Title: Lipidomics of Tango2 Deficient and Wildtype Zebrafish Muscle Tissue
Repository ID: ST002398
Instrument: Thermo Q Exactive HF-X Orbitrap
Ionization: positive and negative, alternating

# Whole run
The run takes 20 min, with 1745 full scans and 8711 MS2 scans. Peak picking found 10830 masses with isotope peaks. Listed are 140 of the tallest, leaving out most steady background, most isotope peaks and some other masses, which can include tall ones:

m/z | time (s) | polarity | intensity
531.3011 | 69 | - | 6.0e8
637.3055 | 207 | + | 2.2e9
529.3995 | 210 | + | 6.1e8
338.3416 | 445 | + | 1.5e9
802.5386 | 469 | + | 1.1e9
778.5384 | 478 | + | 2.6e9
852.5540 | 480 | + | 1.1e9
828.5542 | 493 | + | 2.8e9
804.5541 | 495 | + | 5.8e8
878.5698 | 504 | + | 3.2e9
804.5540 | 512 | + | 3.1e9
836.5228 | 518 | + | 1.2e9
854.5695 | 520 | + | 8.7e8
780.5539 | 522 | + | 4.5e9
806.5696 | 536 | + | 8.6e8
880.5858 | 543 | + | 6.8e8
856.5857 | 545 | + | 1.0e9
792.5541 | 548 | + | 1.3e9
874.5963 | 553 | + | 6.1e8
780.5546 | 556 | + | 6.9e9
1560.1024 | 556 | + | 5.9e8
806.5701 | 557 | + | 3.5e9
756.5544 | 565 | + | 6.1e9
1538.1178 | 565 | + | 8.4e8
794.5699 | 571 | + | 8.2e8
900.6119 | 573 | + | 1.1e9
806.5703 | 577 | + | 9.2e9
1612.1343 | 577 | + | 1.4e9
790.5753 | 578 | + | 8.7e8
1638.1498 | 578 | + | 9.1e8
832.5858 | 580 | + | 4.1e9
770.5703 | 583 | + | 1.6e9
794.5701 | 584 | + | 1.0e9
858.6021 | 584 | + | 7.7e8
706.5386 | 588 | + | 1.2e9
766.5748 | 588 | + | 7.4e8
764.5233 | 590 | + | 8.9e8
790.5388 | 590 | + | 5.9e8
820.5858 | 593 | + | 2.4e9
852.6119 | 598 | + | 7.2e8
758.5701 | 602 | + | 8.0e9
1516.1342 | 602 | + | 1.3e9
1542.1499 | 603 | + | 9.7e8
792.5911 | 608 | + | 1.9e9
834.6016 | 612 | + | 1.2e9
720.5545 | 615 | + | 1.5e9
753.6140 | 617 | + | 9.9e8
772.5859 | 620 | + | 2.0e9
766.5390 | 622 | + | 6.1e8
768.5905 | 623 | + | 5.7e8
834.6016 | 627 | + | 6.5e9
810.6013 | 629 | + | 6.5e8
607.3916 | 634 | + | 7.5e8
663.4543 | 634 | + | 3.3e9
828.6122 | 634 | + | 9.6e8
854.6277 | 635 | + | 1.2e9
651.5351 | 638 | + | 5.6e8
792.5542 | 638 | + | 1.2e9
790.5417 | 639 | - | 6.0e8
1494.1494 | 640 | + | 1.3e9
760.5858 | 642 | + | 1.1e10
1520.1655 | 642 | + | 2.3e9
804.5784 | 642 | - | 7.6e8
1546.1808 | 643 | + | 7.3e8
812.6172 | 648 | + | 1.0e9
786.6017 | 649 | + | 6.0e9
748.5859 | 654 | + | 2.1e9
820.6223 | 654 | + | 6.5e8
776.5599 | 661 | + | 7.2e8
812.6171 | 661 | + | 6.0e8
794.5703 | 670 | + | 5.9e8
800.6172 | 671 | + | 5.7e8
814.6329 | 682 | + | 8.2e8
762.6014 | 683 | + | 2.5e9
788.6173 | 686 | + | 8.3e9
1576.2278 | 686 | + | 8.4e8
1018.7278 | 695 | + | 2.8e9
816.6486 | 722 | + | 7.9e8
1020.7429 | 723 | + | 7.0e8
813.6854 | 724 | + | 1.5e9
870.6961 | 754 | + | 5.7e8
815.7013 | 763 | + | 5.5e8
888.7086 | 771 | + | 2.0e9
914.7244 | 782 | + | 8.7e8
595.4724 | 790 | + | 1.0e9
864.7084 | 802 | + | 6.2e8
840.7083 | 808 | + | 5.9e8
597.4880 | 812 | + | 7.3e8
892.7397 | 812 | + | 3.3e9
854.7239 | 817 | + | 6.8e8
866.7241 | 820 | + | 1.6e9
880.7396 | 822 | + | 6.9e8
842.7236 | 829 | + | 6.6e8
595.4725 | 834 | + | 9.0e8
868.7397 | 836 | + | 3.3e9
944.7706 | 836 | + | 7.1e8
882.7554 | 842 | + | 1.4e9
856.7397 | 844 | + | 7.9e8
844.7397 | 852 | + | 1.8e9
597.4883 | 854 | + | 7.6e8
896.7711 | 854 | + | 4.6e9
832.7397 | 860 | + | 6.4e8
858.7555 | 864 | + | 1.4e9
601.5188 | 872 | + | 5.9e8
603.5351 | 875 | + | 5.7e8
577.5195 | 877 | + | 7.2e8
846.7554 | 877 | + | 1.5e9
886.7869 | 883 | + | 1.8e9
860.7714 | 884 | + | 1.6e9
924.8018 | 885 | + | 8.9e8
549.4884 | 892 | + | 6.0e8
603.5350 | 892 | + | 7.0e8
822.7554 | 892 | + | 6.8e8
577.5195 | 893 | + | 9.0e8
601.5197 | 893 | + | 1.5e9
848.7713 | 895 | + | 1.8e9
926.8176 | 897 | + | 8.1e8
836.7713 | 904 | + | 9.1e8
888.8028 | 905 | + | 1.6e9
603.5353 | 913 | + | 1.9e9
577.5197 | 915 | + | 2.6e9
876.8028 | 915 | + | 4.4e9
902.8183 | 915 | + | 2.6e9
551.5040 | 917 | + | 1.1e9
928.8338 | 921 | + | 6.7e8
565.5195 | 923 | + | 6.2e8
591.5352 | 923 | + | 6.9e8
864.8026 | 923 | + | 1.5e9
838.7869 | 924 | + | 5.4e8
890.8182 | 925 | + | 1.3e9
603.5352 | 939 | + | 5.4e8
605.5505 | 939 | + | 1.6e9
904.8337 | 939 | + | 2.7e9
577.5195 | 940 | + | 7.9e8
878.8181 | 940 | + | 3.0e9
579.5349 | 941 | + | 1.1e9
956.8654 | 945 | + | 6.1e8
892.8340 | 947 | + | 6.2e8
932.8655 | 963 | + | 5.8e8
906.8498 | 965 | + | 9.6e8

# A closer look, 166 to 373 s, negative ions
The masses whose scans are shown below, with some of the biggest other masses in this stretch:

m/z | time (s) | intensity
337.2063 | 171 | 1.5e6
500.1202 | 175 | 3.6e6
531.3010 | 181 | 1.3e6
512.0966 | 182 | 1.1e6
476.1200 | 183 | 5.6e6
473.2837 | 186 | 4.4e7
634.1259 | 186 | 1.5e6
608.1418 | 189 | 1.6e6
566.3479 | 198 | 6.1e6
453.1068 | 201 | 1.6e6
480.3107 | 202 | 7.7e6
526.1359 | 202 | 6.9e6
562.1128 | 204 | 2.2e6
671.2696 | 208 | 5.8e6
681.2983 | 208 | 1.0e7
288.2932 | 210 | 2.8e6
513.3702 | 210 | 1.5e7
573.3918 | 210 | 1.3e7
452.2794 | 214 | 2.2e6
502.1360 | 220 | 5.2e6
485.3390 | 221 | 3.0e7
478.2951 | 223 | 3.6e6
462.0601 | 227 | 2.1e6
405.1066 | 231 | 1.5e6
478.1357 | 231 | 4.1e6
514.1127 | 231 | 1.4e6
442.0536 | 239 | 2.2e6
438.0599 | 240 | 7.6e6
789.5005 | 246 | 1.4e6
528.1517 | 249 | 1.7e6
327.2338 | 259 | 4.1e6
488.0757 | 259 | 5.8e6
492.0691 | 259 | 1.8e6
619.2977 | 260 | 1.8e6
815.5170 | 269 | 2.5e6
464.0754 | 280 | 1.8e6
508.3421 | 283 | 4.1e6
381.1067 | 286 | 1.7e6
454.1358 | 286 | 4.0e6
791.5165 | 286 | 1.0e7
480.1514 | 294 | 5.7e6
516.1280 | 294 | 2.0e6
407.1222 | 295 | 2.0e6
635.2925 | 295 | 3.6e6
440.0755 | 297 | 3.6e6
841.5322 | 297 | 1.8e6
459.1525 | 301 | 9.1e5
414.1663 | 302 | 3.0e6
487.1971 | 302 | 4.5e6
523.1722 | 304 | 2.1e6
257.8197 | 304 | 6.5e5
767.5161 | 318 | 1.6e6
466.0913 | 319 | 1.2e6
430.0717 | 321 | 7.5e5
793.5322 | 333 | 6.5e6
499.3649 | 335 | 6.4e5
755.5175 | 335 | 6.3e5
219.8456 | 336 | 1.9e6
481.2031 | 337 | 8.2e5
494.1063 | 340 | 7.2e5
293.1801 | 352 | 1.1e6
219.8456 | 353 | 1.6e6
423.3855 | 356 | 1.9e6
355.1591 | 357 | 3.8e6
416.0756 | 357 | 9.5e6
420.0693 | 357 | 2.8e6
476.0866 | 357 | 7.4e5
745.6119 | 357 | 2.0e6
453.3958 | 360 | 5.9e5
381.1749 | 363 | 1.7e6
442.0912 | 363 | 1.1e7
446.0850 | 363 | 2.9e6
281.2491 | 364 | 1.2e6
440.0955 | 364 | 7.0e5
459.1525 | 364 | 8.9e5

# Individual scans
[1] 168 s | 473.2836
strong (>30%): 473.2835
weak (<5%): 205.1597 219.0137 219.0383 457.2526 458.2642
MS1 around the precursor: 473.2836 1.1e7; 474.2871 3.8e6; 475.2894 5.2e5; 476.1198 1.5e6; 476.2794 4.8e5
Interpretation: Tentative composition C28H42O4P-. This scan alone may not settle the call.
Peaks: 473.2835 = C28H42O4P- precursor | 457.2526 = C27H38O4P- (CH4 lost) | 205.1597 = C14H21O-
Candidates for C28H43O4P [M-H]-, with the chance of each: CC(C)(C)CC(C)(C)c1ccc(OP(=O)(O)Oc2ccc(C(C)(C)CC(C)(C)C)cc2)cc1, p=0.28 | bis(2,4-ditert-butylphenyl) hydrogen phosphate, CC(C)(C)c1ccc(OP(=O)(O)Oc2ccc(C(C)(C)C)cc2C(C)(C)C)c(C(C)(C)C)c1, p=0.12 | bis(4-octylphenyl) hydrogen phosphate, CCCCCCCCc1ccc(OP(=O)(O)Oc2ccc(CCCCCCCC)cc2)cc1, p=0.06 | bis(2,6-dibutylphenyl) hydrogen phosphate, CCCCc1cccc(CCCC)c1OP(=O)(O)Oc1c(CCCC)cccc1CCCC, p=0.05 | other, p=0.49

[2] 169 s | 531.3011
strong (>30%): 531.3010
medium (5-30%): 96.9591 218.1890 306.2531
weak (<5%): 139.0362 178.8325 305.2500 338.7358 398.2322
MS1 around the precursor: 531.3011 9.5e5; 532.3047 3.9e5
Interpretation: [M-H]- of C27H48O8S; best candidate, uncertain: 5b-Cyprinol sulfate, CC(CCCC(CO)COS(=O)(=O)O)C1CCC2C3C(O)CC4CC(O)CCC4(C)C3CC(O)C12C.

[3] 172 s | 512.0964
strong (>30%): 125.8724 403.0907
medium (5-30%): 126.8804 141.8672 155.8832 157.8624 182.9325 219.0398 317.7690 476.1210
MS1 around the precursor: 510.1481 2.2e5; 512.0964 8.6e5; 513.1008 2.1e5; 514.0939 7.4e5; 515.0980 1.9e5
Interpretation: Likely inorganic or metal-containing ion.

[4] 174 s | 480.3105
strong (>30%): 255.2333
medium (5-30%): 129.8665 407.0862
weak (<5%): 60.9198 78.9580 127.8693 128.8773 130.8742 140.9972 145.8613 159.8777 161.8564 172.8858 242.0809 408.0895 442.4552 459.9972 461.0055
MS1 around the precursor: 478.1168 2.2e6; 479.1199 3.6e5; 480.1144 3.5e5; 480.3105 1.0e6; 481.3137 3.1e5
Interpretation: Candidate ion formulas, none certain: C23H47NO7P- 0.23. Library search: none.

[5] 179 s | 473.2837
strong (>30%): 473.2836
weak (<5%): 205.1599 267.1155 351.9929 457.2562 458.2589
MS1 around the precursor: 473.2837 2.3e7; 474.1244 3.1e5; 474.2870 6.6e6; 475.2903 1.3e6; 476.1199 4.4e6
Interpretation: C28H42O4P-; most likely C28H43O4P as [M-H]-. No structure assigned.
Peaks: 473.2836 = C28H42O4P- precursor | 205.1599 = C14H21O-
Candidates for C28H43O4P [M-H]-, with the chance of each: bis(3,5-ditert-butyl-4-hydroxyphenyl)phosphinic acid, CC(C)(C)c1cc(P(=O)(O)c2cc(C(C)(C)C)c(O)c(C(C)(C)C)c2)cc(C(C)(C)C)c1O, p=0.12 | bis(2,4-ditert-butylphenyl) hydrogen phosphate, CC(C)(C)c1ccc(OP(=O)(O)Oc2ccc(C(C)(C)C)cc2C(C)(C)C)c(C(C)(C)C)c1, p=0.07 | bis(3,5-ditert-butylphenyl) hydrogen phosphate, CC(C)(C)c1cc(OP(=O)(O)Oc2cc(C(C)(C)C)cc(C(C)(C)C)c2)cc(C(C)(C)C)c1, p=0.03 | other, p=0.78

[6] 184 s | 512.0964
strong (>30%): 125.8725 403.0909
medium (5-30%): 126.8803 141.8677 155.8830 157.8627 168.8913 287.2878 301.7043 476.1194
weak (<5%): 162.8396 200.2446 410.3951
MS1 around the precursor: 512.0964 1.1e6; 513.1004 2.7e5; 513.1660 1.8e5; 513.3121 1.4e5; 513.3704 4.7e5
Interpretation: Likely inorganic or metal-containing ion.

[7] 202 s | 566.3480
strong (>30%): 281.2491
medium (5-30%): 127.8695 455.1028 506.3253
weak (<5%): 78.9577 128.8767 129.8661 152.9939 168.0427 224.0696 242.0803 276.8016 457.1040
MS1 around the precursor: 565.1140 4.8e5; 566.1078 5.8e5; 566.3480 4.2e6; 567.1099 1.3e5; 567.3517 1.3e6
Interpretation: Lipid: LPC 18:1 (C26H52NO7P, [M+HCOO]-).
Peaks: 281.2491 = C18H33O2- | 224.0696 = C7H15NO5P-

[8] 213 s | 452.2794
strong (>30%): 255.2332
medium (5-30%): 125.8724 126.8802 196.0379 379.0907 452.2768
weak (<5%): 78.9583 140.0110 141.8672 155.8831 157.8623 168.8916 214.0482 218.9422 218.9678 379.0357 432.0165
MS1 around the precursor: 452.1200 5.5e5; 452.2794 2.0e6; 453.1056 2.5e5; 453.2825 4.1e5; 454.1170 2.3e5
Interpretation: [M-H]- of LPE 16:0, C21H44NO7P (rule-based lipid annotation). Branching and the place of the chain on the backbone are not determined.
Peaks: 452.2768 = C21H43NO7P- precursor | 255.2332 = C16H31O2- | 196.0379 = C5H11NO5P-

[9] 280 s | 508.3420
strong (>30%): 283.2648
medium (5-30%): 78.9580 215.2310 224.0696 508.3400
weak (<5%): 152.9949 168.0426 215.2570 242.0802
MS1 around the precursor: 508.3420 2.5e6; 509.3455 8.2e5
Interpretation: C25H51NO7P-; most likely C25H52NO7P as [M-H]-. No structure assigned.
Peaks: 508.3400 = C25H51NO7P- precursor | 283.2648 = C18H35O2- | 224.0696 = C7H15NO5P-
Candidates for C25H52NO7P [M-H]-, with the chance of each: CCCCCCCCCCCCCCCCCC(=O)OCC(O)COP(=O)(O)OCCN(C)C, p=0.47 | other, p=0.53

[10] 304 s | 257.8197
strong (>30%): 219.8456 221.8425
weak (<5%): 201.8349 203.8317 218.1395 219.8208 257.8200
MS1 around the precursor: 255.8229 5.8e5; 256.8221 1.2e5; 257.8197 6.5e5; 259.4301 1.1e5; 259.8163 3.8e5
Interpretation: Likely inorganic or metal-containing ion.

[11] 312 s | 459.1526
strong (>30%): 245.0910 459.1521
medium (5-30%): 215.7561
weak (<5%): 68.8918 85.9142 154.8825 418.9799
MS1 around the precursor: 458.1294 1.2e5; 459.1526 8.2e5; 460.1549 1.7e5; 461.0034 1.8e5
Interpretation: Candidate ion formulas, none certain: C21H23N4O8- 0.26. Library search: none.

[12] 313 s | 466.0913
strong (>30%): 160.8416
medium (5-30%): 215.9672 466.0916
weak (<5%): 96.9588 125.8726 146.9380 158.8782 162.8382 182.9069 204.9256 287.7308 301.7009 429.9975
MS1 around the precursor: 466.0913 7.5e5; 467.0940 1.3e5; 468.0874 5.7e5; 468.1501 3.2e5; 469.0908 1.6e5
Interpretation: Likely inorganic or metal-containing ion.

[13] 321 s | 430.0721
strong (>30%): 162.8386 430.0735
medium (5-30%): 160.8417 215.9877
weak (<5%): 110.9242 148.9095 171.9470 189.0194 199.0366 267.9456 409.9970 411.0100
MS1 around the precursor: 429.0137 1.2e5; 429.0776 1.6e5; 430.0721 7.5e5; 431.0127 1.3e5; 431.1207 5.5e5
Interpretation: Likely inorganic or metal-containing ion.

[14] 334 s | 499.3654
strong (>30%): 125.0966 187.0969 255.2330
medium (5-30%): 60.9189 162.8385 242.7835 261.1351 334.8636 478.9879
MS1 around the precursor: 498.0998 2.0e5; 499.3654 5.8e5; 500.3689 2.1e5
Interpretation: Composition C28H51O7-; not identified further. This scan alone may not settle the call.

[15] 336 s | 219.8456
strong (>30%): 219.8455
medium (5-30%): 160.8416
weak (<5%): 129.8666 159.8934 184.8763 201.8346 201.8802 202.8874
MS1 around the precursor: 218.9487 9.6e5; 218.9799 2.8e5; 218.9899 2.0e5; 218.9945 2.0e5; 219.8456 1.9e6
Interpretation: Likely inorganic or metal-containing ion.

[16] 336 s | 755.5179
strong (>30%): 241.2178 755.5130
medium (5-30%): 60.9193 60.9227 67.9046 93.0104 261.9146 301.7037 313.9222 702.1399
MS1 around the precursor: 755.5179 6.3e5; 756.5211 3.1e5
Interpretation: Candidate ion formulas, none certain: C51H67N2O3- 0.11. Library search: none.

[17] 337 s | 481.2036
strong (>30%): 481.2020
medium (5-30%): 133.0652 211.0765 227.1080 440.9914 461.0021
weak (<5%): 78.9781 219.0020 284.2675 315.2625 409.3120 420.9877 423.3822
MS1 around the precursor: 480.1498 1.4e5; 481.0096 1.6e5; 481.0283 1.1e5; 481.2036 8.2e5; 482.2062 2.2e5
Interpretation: [M-H]- of C31H30O5; a weak lead is bis[4-[2-(4-hydroxyphenyl)propan-2-yl]phenyl] carbonate, CC(C)(c1ccc(O)cc1)c1ccc(OC(=O)Oc2ccc(C(C)(C)c3ccc(O)cc3)cc2)cc1 or something close to it.

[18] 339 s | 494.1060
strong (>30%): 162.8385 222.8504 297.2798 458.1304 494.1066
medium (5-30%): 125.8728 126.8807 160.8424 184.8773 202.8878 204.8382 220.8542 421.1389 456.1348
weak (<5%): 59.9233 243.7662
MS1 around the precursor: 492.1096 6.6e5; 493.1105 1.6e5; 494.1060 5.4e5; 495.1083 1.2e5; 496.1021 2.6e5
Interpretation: Likely inorganic or metal-containing ion.

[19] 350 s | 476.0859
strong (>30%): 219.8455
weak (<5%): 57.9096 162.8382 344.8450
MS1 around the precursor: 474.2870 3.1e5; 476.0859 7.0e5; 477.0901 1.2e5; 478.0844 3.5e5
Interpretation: Likely inorganic or metal-containing ion.

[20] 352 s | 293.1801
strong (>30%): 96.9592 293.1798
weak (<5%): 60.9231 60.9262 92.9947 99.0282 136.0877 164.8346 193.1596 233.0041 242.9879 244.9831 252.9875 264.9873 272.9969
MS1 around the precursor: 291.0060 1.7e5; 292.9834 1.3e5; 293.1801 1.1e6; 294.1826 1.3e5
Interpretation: C14H29O4S-; most likely C14H30O4S as [M-H]-. No structure assigned.

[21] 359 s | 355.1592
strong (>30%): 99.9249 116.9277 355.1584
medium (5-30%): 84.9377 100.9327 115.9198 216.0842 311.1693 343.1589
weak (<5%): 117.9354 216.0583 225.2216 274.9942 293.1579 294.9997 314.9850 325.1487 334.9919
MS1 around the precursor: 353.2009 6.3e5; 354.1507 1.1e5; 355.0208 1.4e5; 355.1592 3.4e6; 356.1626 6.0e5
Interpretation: Reads as iron adduct ion (FeC17H31O4-).

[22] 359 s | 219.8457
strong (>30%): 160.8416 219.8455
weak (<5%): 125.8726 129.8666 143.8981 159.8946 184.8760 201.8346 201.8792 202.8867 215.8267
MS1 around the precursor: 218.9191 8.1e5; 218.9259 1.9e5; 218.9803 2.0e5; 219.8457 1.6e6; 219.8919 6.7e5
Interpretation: Likely inorganic or metal-containing ion. This scan alone may not settle the call.

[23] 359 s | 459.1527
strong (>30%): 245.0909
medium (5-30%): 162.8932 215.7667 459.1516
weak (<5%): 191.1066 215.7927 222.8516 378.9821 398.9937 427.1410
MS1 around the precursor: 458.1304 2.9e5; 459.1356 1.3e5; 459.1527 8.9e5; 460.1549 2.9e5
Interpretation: Candidate ion formulas, none certain: C21H23N4O8- 0.32. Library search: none.

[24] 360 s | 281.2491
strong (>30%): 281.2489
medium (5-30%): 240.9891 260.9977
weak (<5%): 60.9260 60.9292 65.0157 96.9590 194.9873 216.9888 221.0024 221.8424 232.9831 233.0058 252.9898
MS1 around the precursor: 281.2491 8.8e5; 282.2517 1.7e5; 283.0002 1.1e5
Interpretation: Tentative composition C18H33O2-.

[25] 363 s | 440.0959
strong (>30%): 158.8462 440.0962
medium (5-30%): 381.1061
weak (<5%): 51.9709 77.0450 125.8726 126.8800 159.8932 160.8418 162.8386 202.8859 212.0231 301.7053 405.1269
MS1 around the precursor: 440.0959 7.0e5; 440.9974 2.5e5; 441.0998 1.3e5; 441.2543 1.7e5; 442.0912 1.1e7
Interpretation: Likely inorganic or metal-containing ion.

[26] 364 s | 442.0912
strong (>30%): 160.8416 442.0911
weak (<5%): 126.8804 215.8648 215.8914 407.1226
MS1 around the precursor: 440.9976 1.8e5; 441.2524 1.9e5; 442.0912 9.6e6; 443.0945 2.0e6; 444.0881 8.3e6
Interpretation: Likely inorganic or metal-containing ion. This scan alone may not settle the call.

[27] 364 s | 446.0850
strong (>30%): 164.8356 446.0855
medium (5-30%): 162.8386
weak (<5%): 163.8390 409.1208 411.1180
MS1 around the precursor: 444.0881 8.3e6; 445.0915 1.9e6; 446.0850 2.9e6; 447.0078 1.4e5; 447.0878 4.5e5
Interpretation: Likely inorganic or metal-containing ion.

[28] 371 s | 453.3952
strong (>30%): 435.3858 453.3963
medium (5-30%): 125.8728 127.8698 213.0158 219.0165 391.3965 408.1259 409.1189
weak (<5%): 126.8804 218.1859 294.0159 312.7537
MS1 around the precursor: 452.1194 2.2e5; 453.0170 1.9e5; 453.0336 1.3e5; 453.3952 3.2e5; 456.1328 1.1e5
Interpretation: C28H53O4-; most likely C28H54O4 as [M-H]-. No structure assigned. The spectrum may be mixed.

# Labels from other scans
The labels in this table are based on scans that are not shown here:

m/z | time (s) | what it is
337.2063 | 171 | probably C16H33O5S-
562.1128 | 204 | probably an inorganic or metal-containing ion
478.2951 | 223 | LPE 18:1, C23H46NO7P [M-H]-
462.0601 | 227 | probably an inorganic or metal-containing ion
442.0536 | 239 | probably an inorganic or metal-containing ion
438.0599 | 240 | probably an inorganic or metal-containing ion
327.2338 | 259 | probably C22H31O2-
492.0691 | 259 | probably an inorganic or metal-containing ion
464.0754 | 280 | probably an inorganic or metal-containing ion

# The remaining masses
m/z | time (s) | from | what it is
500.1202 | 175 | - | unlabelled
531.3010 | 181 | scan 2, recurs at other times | tentatively 5b-Cyprinol sulfate, C27H48O8S [M-H]- (perhaps background, or a peak's tail)
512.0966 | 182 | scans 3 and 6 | probably an inorganic or metal-containing ion
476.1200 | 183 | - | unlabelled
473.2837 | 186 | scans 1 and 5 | probably C28H43O4P [M-H]-
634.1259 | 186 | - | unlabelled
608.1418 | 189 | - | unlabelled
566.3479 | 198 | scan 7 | LPC 18:1, C26H52NO7P [M+HCOO]-
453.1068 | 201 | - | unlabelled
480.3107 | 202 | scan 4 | unlabelled
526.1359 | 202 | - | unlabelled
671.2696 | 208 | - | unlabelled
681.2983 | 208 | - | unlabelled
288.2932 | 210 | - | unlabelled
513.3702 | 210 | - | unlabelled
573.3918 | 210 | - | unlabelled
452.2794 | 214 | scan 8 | LPE 16:0, C21H44NO7P [M-H]-
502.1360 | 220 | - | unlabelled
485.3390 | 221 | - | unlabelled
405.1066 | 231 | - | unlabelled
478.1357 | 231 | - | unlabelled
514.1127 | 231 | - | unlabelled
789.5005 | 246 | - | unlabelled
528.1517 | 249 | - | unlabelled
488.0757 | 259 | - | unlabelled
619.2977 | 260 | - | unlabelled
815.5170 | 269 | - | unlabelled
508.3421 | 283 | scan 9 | probably C25H52NO7P [M-H]-
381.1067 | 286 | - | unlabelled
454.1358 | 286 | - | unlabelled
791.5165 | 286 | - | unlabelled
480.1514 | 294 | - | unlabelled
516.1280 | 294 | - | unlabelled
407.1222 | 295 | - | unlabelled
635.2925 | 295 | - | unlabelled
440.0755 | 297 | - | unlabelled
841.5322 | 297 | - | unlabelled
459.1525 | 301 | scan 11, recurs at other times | unlabelled (perhaps background, or a peak's tail)
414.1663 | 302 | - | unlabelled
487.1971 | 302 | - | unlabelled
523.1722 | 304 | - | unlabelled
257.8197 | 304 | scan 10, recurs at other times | probably an inorganic or metal-containing ion (perhaps background, or a peak's tail)
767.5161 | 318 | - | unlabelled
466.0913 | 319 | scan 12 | probably an inorganic or metal-containing ion
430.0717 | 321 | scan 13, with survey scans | probably an isotope peak of 428.0751
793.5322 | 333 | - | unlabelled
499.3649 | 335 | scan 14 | probably C28H51O7-
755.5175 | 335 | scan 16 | unlabelled
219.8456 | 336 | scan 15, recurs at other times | probably an inorganic or metal-containing ion (perhaps background, or a peak's tail)
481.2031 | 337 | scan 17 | tentatively bis[4-[2-(4-hydroxyphenyl)propan-2-yl]phenyl] carbonate or an isomer, C31H30O5 [M-H]-, usually a lab contaminant
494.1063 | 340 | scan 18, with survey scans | probably an isotope peak of 492.1092
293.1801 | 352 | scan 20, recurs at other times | probably C14H30O4S [M-H]- (perhaps background, or a peak's tail)
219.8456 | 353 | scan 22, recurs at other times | probably an inorganic or metal-containing ion (perhaps background, or a peak's tail)
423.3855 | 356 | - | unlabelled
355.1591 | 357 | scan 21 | probably an iron adduct ion
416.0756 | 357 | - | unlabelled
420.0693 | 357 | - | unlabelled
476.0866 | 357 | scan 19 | probably an inorganic or metal-containing ion
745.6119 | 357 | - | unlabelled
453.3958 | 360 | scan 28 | probably C28H54O4 [M-H]- (the spectrum may be mixed)
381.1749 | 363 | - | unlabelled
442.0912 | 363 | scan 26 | probably an inorganic or metal-containing ion
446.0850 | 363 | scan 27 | probably an inorganic or metal-containing ion
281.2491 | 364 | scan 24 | tentatively C18H33O2-
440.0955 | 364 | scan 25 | probably an inorganic or metal-containing ion
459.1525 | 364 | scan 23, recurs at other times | unlabelled (perhaps background, or a peak's tail)